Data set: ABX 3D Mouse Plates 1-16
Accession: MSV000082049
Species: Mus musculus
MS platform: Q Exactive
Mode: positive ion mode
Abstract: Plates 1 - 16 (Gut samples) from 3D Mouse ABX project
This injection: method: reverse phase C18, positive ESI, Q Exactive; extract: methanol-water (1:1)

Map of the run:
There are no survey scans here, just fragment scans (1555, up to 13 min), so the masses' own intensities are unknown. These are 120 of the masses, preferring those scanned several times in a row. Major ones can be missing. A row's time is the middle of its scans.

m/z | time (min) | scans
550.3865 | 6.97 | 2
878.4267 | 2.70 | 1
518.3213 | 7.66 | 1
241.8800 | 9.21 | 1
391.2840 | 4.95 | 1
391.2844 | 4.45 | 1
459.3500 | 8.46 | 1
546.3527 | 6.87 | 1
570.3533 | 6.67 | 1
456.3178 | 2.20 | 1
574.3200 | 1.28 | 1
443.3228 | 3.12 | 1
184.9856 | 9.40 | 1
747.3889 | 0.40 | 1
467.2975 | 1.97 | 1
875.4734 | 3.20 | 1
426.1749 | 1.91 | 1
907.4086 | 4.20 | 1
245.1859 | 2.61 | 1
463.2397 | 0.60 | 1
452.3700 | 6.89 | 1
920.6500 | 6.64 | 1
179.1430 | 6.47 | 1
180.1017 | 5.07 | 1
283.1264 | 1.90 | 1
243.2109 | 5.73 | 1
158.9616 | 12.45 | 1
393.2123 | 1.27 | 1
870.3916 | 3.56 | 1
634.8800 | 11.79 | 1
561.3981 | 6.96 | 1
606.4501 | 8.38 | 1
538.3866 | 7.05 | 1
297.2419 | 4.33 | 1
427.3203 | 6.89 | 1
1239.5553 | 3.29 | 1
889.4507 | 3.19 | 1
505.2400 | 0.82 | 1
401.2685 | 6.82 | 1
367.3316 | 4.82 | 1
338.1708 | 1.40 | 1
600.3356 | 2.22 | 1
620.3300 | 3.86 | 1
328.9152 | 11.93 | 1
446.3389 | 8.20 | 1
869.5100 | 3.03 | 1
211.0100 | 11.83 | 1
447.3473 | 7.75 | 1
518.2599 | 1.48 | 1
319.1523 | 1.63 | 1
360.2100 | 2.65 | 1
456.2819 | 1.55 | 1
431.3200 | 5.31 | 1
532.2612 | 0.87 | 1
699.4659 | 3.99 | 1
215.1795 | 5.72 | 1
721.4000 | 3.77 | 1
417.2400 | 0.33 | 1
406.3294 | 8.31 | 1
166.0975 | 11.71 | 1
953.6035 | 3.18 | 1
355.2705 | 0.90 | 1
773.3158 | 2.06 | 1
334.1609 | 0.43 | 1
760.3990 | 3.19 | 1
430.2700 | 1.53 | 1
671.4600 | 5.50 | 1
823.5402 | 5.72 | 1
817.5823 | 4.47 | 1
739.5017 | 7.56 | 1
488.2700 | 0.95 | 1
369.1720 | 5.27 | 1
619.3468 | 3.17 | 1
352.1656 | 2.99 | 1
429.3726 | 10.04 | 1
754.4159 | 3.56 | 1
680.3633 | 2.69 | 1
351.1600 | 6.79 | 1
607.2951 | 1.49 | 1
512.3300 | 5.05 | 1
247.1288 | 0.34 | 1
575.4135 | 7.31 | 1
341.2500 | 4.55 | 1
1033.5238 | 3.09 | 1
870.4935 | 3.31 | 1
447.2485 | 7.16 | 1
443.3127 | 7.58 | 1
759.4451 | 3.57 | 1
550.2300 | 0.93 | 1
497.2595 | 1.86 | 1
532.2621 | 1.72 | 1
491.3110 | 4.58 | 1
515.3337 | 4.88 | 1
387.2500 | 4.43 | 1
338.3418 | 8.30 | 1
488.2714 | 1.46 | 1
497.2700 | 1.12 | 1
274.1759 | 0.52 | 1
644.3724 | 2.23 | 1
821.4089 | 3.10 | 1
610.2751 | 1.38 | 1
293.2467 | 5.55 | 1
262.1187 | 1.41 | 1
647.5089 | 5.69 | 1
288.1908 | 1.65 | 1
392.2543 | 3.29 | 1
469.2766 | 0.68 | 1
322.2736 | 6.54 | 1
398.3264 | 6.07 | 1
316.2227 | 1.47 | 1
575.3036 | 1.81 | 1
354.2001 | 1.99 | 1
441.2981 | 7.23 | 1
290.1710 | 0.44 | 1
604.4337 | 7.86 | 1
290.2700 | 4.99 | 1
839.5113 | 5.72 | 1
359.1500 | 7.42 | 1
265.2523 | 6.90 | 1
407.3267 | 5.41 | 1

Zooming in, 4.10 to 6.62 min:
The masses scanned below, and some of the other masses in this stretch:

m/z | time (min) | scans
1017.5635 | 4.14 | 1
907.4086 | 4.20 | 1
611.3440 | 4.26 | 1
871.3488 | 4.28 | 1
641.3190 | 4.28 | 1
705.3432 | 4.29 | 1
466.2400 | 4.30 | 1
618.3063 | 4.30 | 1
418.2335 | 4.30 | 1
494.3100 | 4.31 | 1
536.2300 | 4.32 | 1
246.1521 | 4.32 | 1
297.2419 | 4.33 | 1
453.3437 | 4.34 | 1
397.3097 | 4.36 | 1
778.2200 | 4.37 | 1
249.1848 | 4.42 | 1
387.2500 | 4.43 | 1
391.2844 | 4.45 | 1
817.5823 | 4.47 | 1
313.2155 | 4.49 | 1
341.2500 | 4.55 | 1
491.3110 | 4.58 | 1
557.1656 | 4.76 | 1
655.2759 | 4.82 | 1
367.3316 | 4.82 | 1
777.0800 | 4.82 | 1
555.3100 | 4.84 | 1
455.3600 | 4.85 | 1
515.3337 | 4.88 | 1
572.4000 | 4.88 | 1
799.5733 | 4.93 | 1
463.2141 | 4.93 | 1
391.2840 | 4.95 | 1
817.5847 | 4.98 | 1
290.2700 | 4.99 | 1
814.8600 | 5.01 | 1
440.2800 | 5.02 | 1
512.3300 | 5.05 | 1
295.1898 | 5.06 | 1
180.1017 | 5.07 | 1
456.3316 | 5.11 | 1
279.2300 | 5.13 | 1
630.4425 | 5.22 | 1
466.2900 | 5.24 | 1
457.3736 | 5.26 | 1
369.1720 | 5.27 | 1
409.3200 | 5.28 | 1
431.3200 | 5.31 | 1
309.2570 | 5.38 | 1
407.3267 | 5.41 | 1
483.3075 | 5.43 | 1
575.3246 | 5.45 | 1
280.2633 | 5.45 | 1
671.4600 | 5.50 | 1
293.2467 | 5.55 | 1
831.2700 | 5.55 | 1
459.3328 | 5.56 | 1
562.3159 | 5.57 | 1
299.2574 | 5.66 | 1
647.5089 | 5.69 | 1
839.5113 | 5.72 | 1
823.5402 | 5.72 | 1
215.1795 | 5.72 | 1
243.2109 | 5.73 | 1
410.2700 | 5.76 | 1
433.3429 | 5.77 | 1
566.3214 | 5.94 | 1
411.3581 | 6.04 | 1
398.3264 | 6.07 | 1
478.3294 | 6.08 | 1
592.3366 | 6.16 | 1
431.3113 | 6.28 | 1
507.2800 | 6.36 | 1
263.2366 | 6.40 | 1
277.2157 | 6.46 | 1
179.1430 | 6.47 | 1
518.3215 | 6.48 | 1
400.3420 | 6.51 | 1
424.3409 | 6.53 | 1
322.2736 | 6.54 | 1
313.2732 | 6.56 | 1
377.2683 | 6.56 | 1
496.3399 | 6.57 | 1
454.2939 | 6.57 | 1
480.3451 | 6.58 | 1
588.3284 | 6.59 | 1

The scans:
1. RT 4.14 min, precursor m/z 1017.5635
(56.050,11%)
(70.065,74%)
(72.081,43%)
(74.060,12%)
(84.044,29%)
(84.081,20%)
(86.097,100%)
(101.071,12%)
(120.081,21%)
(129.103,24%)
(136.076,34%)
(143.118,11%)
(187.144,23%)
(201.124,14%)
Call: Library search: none. No confident formula. Fragments with one fitting formula: 143.118 C7H15N2O+, 136.076 C8H10NO+, 120.081 C8H10N+, 101.071 C4H9N2O+, 86.097 C5H12N+, 84.081 C5H10N+, 84.044 C4H6NO+, 74.060 C3H8NO+, 72.081 C4H10N+, 70.065 C4H8N+, 56.050 C3H6N+. Possible markers: 136.076 (tyrosine immonium), 120.081 (phenylalanine immonium), 86.097 (leucine or isoleucine immonium).

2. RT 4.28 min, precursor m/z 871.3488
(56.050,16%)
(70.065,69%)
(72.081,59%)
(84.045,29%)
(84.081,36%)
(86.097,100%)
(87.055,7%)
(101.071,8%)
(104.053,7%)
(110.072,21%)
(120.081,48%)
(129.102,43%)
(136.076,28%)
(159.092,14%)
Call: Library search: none. No confident formula. Fragments with one fitting formula: 159.092 C10H11N2+, 136.076 C8H10NO+, 120.081 C8H10N+, 110.072 C5H8N3+, 101.071 C4H9N2O+, 87.055 C3H7N2O+, 86.097 C5H12N+, 84.081 C5H10N+, 84.045 C4H6NO+, 72.081 C4H10N+, 70.065 C4H8N+, 56.050 C3H6N+. Possible markers: 136.076 (tyrosine immonium), 120.081 (phenylalanine immonium), 110.072 (histidine immonium).

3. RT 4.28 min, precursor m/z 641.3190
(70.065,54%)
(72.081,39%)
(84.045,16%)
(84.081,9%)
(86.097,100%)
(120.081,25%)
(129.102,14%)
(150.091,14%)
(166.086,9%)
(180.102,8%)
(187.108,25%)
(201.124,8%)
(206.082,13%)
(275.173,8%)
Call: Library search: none. No confident formula. Fragments with one fitting formula: 150.091 C9H12NO+, 120.081 C8H10N+, 86.097 C5H12N+, 84.081 C5H10N+, 84.045 C4H6NO+, 72.081 C4H10N+, 70.065 C4H8N+. Possible markers: 120.081 (phenylalanine immonium), 86.097 (leucine or isoleucine immonium), 84.045 (glutamate or glutamine fragment).

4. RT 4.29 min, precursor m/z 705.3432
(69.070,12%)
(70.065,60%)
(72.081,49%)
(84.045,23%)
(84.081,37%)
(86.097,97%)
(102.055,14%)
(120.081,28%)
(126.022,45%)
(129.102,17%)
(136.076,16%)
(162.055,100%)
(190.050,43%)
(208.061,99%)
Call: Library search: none. No confident formula. Fragments with one fitting formula: 136.076 C8H10NO+, 120.081 C8H10N+, 102.055 C4H8NO2+, 86.097 C5H12N+, 84.081 C5H10N+, 84.045 C4H6NO+, 72.081 C4H10N+, 70.065 C4H8N+, 69.070 C5H9+. Possible markers: 136.076 (tyrosine immonium), 120.081 (phenylalanine immonium), 86.097 (leucine or isoleucine immonium).

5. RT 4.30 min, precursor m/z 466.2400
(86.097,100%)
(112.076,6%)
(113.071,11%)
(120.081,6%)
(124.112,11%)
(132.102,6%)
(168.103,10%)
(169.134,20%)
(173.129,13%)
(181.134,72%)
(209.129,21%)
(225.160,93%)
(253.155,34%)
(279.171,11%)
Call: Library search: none. No confident formula. Fragments with one fitting formula: 173.129 C8H17N2O2+, 169.134 C9H17N2O+, 124.112 C8H14N+, 120.081 C8H10N+, 113.071 C5H9N2O+, 112.076 C6H10NO+, 86.097 C5H12N+. Possible markers: 86.097 (leucine or isoleucine immonium).

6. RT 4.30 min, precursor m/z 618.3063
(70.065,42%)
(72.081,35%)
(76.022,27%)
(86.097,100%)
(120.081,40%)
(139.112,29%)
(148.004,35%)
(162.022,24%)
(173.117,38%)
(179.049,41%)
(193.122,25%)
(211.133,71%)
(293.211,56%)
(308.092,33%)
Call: Likely formula C28H47N3O10S ([M+H]+, ion C28H48N3O10S+).
Peak formulas, by exact mass:
- 293.211: C18H29O3+
- 211.133: C12H19O3+
- 193.122: C12H17O2+
- 173.117: C9H17O3+
- 162.022: C5H8NO3S+
- 139.112: C9H15O+
- 120.081: C8H10N+
- 86.097: C5H12N+
- 76.022: C2H6NS+
- 72.081: C4H10N+
- 70.065: C4H8N+
Structure candidates for C28H47N3O10S [M+H]+, most likely first:
- CCCCCC(O)C(C=CC(=O)CCCCCCCC(=O)O)SCC(NC(=O)CCC(N)C(=O)O)C(=O)NCC(=O)O (in silico) (14%)
- something else (86%)

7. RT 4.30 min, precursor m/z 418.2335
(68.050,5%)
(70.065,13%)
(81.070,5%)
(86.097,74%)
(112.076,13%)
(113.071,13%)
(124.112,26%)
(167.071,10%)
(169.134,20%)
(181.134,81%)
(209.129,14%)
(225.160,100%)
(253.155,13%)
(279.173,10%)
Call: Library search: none. Candidate ion formulas, none certain: C22H32N3O5+, score 0.69. The first would be C22H31N3O5 as [M+H]+. If C22H32N3O5+: fragments: 253.155 C13H21N2O3+, 225.160 C12H21N2O2+, 209.129 C11H17N2O2+, 181.134 C10H17N2O+, 169.134 C9H17N2O+, 167.071 C9H11O3+, 124.112 C8H14N+, 113.071 C5H9N2O+, 112.076 C6H10NO+, 86.097 C5H12N+, 81.070 C6H9+, 70.065 C4H8N+, 68.050 C4H6N+.

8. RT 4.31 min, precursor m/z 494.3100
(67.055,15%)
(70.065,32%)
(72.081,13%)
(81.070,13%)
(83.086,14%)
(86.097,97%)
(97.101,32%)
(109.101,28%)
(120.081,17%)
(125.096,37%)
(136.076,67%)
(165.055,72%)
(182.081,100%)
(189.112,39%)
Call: Best ion formula, uncertain: C27H44NO7+.
Peak formulas, by exact mass:
- 189.112: C9H17O4+
- 182.081: C9H12NO3+
- 165.055: C9H9O3+
- 136.076: C8H10NO+
- 125.096: C8H13O+
- 120.081: C8H10N+
- 109.101: C8H13+
- 97.101: C7H13+
- 86.097: C5H12N+
- 83.086: C6H11+
- 81.070: C6H9+
- 72.081: C4H10N+
- 70.065: C4H8N+
- 67.055: C5H7+

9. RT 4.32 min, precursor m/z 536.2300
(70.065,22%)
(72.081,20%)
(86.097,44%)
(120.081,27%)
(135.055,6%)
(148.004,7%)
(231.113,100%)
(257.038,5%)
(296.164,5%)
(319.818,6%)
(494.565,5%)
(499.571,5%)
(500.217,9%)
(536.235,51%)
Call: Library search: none. No confident formula. Fragments with one fitting formula: 120.081 C8H10N+, 86.097 C5H12N+, 72.081 C4H10N+, 70.065 C4H8N+. Possible markers: 120.081 (phenylalanine immonium), 86.097 (leucine or isoleucine immonium), 70.065 (proline immonium).

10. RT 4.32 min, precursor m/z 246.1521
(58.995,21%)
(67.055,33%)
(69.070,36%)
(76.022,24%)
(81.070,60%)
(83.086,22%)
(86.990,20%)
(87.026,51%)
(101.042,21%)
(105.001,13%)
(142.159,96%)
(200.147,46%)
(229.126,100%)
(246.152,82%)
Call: Likely 2-octyl-1,3-thiazolidine-4-carboxylic acid, CCCCCCCCC1NC(C(=O)O)CS1 (C12H23NO2S, [M+H]+). Likely class: Carboxylic acids and derivatives.
Peak formulas, by exact mass:
- 246.152: C12H24NO2S+ (precursor)
- 229.126: C12H21O2S+ loss of NH3
- 200.147: C11H22NS+ loss of CH2O2
- 142.159: C9H20N+
- 105.001: C3H5O2S+
- 101.042: C5H9S+
- 87.026: C4H7S+
- 86.990: C3H3OS+
- 83.086: C6H11+
- 81.070: C6H9+
- 76.022: C2H6NS+
- 69.070: C5H9+
- 67.055: C5H7+
- 58.995: C2H3S+
Structure candidates for C12H23NO2S [M+H]+, most likely first:
- 2-octyl-1,3-thiazolidine-4-carboxylic acid, CCCCCCCCC1NC(C(=O)O)CS1 (70%)
- something else (30%)

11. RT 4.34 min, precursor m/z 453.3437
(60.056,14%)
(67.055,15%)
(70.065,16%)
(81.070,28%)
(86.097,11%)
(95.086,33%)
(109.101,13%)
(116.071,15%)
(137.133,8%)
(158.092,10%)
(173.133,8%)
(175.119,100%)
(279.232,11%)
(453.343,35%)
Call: Formula only (level 4): C24H44N4O4, [M+H]+.
Peak formulas, by exact mass:
- 453.343: C24H45N4O4+ (precursor)
- 279.232: C18H31O2+
- 175.119: C6H15N4O2+
- 173.133: C13H17+
- 158.092: C6H12N3O2+
- 137.133: C10H17+
- 116.071: C5H10NO2+
- 109.101: C8H13+
- 95.086: C7H11+
- 86.097: C5H12N+
- 81.070: C6H9+
- 70.065: C4H8N+
- 67.055: C5H7+

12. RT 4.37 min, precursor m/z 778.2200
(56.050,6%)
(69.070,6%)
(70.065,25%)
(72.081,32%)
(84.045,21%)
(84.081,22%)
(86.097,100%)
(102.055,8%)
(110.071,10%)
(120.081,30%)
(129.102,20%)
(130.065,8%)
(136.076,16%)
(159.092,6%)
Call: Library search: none. No confident formula. Fragments with one fitting formula: 159.092 C10H11N2+, 136.076 C8H10NO+, 130.065 C9H8N+, 120.081 C8H10N+, 110.071 C5H8N3+, 102.055 C4H8NO2+, 86.097 C5H12N+, 84.081 C5H10N+, 84.045 C4H6NO+, 72.081 C4H10N+, 70.065 C4H8N+, 69.070 C5H9+, 56.050 C3H6N+. Possible markers: 136.076 (tyrosine immonium), 120.081 (phenylalanine immonium), 86.097 (leucine or isoleucine immonium).

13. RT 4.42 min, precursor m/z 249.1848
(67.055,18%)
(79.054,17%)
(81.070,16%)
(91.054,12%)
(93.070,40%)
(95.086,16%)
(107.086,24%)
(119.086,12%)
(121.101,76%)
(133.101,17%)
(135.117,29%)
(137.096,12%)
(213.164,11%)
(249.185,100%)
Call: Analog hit: FA 18:3;O | [M+H-H2O]+ | delta -28.0313 | -C2H4. That gives C16H25O2+. The link is tentative.
Peak formulas, by exact mass:
- 249.185: C16H25O2+ (precursor)
- 213.164: C16H21+ loss of 2 H2O
- 137.096: C9H13O+
- 135.117: C10H15+
- 133.101: C10H13+
- 121.101: C9H13+
- 119.086: C9H11+
- 107.086: C8H11+
- 95.086: C7H11+
- 93.070: C7H9+
- 91.054: C7H7+
- 81.070: C6H9+
- 79.054: C6H7+
- 67.055: C5H7+

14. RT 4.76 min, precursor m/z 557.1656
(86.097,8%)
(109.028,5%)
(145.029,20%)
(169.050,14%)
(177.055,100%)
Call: The ion is C28H29O12+. Likely class: Cinnamic acids and derivatives.
Peak formulas, by exact mass:
- 177.055: C10H9O3+
- 169.050: C8H9O4+
- 145.029: C9H5O2+
- 109.028: C6H5O2+

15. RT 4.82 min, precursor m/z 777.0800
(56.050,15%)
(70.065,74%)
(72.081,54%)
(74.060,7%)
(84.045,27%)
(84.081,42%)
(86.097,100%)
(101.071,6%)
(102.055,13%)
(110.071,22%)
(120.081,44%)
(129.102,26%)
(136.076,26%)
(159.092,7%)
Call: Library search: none. No confident formula. Fragments with one fitting formula: 159.092 C10H11N2+, 136.076 C8H10NO+, 120.081 C8H10N+, 110.071 C5H8N3+, 102.055 C4H8NO2+, 101.071 C4H9N2O+, 86.097 C5H12N+, 84.081 C5H10N+, 84.045 C4H6NO+, 74.060 C3H8NO+, 72.081 C4H10N+, 70.065 C4H8N+, 56.050 C3H6N+. Possible markers: 136.076 (tyrosine immonium), 120.081 (phenylalanine immonium), 110.071 (histidine immonium).

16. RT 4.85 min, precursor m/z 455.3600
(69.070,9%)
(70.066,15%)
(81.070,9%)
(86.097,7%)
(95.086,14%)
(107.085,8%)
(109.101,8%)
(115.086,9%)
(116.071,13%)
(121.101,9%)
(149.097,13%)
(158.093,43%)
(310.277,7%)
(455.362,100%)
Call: Best ion formula, uncertain: C24H47N4O4+.
Peak formulas, by exact mass:
- 455.362: C24H47N4O4+ (precursor)
- 158.093: C6H12N3O2+
- 149.097: C10H13O+
- 121.101: C9H13+
- 116.071: C5H10NO2+
- 115.086: C5H11N2O+
- 109.101: C8H13+
- 107.085: C8H11+
- 95.086: C7H11+
- 86.097: C5H12N+
- 81.070: C6H9+
- 70.066: C4H8N+
- 69.070: C5H9+

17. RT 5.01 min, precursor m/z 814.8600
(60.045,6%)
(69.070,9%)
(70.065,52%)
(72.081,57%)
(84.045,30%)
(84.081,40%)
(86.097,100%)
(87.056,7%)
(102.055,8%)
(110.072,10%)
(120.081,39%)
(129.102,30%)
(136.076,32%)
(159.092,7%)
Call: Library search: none. No confident formula. Fragments with one fitting formula: 159.092 C10H11N2+, 136.076 C8H10NO+, 120.081 C8H10N+, 110.072 C5H8N3+, 102.055 C4H8NO2+, 87.056 C3H7N2O+, 86.097 C5H12N+, 84.081 C5H10N+, 84.045 C4H6NO+, 72.081 C4H10N+, 70.065 C4H8N+, 69.070 C5H9+, 60.045 C2H6NO+. Possible markers: 136.076 (tyrosine immonium), 120.081 (phenylalanine immonium), 86.097 (leucine or isoleucine immonium).

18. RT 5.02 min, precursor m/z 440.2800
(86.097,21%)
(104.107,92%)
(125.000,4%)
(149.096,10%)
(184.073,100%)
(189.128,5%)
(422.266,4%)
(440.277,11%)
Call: Level 4: C27H37NO4 | [M+H]+.
Peak formulas, by exact mass:
- 440.277: C27H38NO4+ (precursor)
- 189.128: C13H17O+
- 149.096: C10H13O+
- 104.107: C5H14NO+
- 86.097: C5H12N+

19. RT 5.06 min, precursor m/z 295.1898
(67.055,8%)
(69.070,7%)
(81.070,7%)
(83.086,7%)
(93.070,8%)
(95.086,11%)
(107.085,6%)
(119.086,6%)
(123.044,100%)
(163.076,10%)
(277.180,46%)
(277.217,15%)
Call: Likely formula C17H26O4 ([M+H]+, ion C17H27O4+).
Peak formulas, by exact mass:
- 277.180: C17H25O3+ loss of H2O
- 163.076: C10H11O2+
- 123.044: C7H7O2+
- 119.086: C9H11+
- 107.085: C8H11+
- 95.086: C7H11+
- 93.070: C7H9+
- 83.086: C6H11+
- 81.070: C6H9+
- 69.070: C5H9+
- 67.055: C5H7+
Structure candidates for C17H26O4 [M+H]+, most likely first:
- O=C(O)CCCCCCCCCCc1cc(O)cc(O)c1 (in silico) (17%)
- 11-(3,4-dihydroxyphenyl)undecanoic acid, O=C(O)CCCCCCCCCCc1ccc(O)c(O)c1 (8%)
- something else (75%)

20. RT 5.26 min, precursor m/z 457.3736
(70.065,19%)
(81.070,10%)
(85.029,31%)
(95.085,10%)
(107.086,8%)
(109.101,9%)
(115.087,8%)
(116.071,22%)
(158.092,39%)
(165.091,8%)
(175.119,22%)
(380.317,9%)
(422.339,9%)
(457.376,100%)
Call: Likely formula C24H48N4O4 ([M+H]+, ion C24H49N4O4+). Likely class: Carboxylic acids and derivatives.
Peak formulas, by exact mass:
- 457.376: C24H49N4O4+ (precursor)
- 422.339: C24H44N3O3+ loss of H2O + NH3
- 380.317: C23H42NO3+ loss of CH7N3O
- 175.119: C6H15N4O2+
- 165.091: C10H13O2+
- 158.092: C6H12N3O2+
- 116.071: C5H10NO2+
- 115.087: C5H11N2O+
- 109.101: C8H13+
- 107.086: C8H11+
- 95.085: C7H11+
- 85.029: C4H5O2+
- 81.070: C6H9+
- 70.065: C4H8N+
Structure candidates for C24H48N4O4 [M+H]+, most likely first:
- CCCCCCCCCCCCCCCC(O)CC(=O)NC(CCCNC(=N)N)C(=O)O (in silico) (8%)
- CCCCCCC(O)CCCCCCCCCCC(=O)NC(CCCNC(=N)N)C(=O)O (in silico) (7%)
- something else (85%)

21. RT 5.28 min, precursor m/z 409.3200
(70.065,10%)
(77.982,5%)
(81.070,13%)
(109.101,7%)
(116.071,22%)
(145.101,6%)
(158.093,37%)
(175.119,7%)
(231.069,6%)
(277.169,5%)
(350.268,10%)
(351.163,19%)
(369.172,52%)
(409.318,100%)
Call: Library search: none. No confident formula. Fragments with one fitting formula: 145.101 C11H13+, 116.071 C5H10NO2+, 109.101 C8H13+, 81.070 C6H9+, 70.065 C4H8N+. Possible markers: 70.065 (proline immonium).

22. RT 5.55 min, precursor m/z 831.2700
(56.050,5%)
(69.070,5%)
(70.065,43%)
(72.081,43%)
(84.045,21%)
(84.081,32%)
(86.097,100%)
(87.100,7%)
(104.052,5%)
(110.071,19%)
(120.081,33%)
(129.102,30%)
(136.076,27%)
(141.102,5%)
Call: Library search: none. No confident formula. Fragments with one fitting formula: 136.076 C8H10NO+, 120.081 C8H10N+, 110.071 C5H8N3+, 86.097 C5H12N+, 84.081 C5H10N+, 84.045 C4H6NO+, 72.081 C4H10N+, 70.065 C4H8N+, 56.050 C3H6N+. Possible markers: 136.076 (tyrosine immonium), 120.081 (phenylalanine immonium), 110.071 (histidine immonium).

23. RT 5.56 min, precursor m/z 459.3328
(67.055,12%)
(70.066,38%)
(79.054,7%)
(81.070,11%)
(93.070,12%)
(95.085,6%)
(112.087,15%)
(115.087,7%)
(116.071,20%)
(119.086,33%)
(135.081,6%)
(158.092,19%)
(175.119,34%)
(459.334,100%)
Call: [M+H]+ of C26H42N4O3. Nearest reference: FA 20:5 amide of arginine; the fit is partial. Belongs to N-acyl amide.
Peak formulas, by exact mass:
- 459.334: C26H43N4O3+ (precursor)
- 175.119: C6H15N4O2+
- 158.092: C6H12N3O2+
- 119.086: C9H11+
- 116.071: C5H10NO2+
- 115.087: C5H11N2O+
- 112.087: C5H10N3+
- 95.085: C7H11+
- 93.070: C7H9+
- 81.070: C6H9+
- 79.054: C6H7+
- 70.066: C4H8N+
- 67.055: C5H7+

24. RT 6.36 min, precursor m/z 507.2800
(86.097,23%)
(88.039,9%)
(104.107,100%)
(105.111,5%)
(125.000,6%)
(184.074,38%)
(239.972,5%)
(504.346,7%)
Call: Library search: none. No confident formula. Fragments with one fitting formula: 104.107 C5H14NO+, 88.039 C3H6NO2+, 86.097 C5H12N+. Possible markers: 104.107 (choline).

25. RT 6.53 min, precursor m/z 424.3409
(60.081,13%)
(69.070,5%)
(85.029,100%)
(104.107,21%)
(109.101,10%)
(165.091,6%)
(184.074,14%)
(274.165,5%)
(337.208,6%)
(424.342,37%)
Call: acylcarnitine; CAR 18:2; C25H45NO4; [M+H]+.
Peak formulas, by exact mass:
- 424.342: C25H46NO4+ (precursor)
- 165.091: C10H13O2+
- 109.101: C8H13+
- 104.107: C5H14NO+
- 85.029: C4H5O2+
- 69.070: C5H9+
- 60.081: C3H10N+

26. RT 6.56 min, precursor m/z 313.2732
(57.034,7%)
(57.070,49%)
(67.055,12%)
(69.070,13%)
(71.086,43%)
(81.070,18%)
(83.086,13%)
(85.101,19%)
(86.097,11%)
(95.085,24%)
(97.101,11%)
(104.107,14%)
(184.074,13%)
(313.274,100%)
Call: Level 4: C19H37O3+.
Peak formulas, by exact mass:
- 313.274: C19H37O3+ (precursor)
- 97.101: C7H13+
- 95.085: C7H11+
- 85.101: C6H13+
- 83.086: C6H11+
- 81.070: C6H9+
- 71.086: C5H11+
- 69.070: C5H9+
- 67.055: C5H7+
- 57.070: C4H9+
- 57.034: C3H5O+

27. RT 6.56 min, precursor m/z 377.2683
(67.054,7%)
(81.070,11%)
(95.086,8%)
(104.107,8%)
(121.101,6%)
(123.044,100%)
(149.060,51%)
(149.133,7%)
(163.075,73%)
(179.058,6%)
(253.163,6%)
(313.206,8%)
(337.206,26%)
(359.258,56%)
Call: The ion is C23H37O4+.
Peak formulas, by exact mass:
- 359.258: C23H35O3+ loss of H2O
- 163.075: C10H11O2+
- 149.133: C11H17+
- 149.060: C9H9O2+
- 123.044: C7H7O2+
- 121.101: C9H13+
- 95.086: C7H11+
- 81.070: C6H9+
- 67.054: C5H7+

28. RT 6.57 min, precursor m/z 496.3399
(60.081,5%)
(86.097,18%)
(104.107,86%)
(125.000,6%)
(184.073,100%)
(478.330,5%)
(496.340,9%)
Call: Fragments are those of a lysophosphatidylcholine. Mass fits LPC 16:0, C24H50NO7P, as [M+H]+. Branching and the place of the chain on the backbone are not determined.
Peak formulas, by exact mass:
- 496.340: C24H51NO7P+ (precursor)
- 478.330: C24H49NO6P+ loss of H2O
- 184.073: C5H15NO4P+
- 125.000: C2H6O4P+
- 104.107: C5H14NO+
- 86.097: C5H12N+
- 60.081: C3H10N+

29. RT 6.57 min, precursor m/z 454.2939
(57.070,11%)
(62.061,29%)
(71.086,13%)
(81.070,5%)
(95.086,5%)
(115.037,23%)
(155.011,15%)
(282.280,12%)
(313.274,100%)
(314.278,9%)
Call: Fragments are those of a lysophosphatidylethanolamine. Mass fits LPE 16:0, C21H44NO7P, as [M+H]+.
Peak formulas, by exact mass:
- 313.274: C19H37O3+
- 282.280: C18H36NO+
- 155.011: C3H8O5P+
- 95.086: C7H11+
- 81.070: C6H9+
- 71.086: C5H11+
- 62.061: C2H8NO+
- 57.070: C4H9+

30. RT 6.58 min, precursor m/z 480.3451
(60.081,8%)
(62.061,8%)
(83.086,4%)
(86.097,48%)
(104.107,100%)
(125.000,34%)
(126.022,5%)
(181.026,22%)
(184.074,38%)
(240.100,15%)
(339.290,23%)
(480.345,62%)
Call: Likely formula C24H50NO6P ([M+H]+, ion C24H51NO6P+). Likely class: Glycerophospholipids.
Peak formulas, by exact mass:
- 480.345: C24H51NO6P+ (precursor)
- 339.290: C21H39O3+
- 240.100: C8H19NO5P+
- 184.074: C5H15NO4P+
- 181.026: C5H10O5P+
- 125.000: C2H6O4P+
- 104.107: C5H14NO+
- 86.097: C5H12N+
- 83.086: C6H11+
- 62.061: C2H8NO+
- 60.081: C3H10N+

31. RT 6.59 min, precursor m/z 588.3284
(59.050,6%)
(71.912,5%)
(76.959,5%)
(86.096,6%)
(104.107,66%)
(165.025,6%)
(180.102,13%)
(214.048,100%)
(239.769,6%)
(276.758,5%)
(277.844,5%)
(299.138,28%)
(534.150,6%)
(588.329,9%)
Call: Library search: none. Candidate ion formulas, none certain: C31H46N3O8+, score 0.12. Fragments with one fitting formula: 104.107 C5H14NO+, 86.096 C5H12N+, 59.050 C3H7O+. Possible markers: 104.107 (choline).

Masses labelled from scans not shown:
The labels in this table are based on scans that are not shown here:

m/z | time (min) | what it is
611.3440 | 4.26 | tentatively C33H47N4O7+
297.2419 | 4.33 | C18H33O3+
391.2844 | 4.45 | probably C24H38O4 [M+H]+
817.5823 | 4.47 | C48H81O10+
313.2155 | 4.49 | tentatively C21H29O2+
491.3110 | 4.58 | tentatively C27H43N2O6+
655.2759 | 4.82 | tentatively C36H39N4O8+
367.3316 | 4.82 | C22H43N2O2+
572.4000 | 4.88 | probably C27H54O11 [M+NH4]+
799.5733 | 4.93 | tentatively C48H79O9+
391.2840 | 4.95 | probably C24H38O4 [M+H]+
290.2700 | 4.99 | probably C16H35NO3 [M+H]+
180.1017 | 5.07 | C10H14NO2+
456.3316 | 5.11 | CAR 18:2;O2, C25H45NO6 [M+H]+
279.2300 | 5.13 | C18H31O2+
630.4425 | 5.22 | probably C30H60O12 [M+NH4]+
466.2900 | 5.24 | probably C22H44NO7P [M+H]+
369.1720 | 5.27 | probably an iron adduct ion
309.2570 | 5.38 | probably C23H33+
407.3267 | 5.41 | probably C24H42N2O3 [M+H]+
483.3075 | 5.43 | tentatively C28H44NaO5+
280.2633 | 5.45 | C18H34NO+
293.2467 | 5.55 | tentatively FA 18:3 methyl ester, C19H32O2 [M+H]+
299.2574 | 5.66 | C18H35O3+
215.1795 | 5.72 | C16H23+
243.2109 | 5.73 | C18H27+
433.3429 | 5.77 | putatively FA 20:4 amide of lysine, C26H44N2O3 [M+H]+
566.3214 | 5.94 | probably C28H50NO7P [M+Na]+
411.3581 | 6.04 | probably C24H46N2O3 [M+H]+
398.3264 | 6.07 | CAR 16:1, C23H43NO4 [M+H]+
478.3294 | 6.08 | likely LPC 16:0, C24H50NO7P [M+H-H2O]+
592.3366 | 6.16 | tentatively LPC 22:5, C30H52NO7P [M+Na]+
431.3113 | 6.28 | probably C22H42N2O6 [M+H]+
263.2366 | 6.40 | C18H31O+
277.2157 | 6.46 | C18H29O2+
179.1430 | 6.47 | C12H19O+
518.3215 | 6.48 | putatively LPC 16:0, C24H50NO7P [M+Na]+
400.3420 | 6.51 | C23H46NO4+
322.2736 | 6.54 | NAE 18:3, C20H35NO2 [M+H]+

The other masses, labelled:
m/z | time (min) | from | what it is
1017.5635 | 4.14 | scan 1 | unassigned
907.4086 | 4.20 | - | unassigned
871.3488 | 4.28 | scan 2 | unassigned
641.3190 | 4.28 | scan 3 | unassigned
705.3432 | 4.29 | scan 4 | unassigned
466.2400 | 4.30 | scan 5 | unassigned
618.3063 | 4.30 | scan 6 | probably C28H47N3O10S [M+H]+
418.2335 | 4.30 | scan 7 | unassigned
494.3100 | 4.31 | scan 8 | tentatively C27H44NO7+
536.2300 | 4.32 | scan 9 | unassigned
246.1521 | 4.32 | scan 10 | likely 2-octyl-1,3-thiazolidine-4-carboxylic acid, C12H23NO2S [M+H]+
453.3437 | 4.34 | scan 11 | probably C24H44N4O4 [M+H]+
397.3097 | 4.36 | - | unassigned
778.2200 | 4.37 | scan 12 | unassigned
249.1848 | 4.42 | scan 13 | C16H25O2+
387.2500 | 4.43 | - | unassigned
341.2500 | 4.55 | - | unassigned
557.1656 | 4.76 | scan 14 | C28H29O12+
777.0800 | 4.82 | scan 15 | unassigned
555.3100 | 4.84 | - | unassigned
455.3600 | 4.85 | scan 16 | tentatively C24H47N4O4+
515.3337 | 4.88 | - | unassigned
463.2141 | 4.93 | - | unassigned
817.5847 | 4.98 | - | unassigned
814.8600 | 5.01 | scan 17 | unassigned
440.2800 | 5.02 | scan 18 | probably C27H37NO4 [M+H]+
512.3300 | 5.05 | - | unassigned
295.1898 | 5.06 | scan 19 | probably C17H26O4 [M+H]+
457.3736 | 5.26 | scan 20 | probably C24H48N4O4 [M+H]+
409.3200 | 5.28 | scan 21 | unassigned
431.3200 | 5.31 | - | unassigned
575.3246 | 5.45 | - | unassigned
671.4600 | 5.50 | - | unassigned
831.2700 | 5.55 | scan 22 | unassigned
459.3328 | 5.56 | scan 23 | tentatively FA 20:5 amide of arginine or an isomer, C26H42N4O3 [M+H]+
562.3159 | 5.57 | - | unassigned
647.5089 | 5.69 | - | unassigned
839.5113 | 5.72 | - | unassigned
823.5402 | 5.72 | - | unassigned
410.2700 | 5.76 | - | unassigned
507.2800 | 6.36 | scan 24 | unassigned
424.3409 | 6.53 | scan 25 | CAR 18:2, C25H45NO4 [M+H]+
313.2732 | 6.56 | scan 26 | C19H37O3+
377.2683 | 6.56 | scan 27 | C23H37O4+
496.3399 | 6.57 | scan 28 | LPC 16:0, C24H50NO7P [M+H]+
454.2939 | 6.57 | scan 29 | LPE 16:0, C21H44NO7P [M+H]+
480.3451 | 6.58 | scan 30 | probably C24H50NO6P [M+H]+
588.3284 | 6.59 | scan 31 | unassigned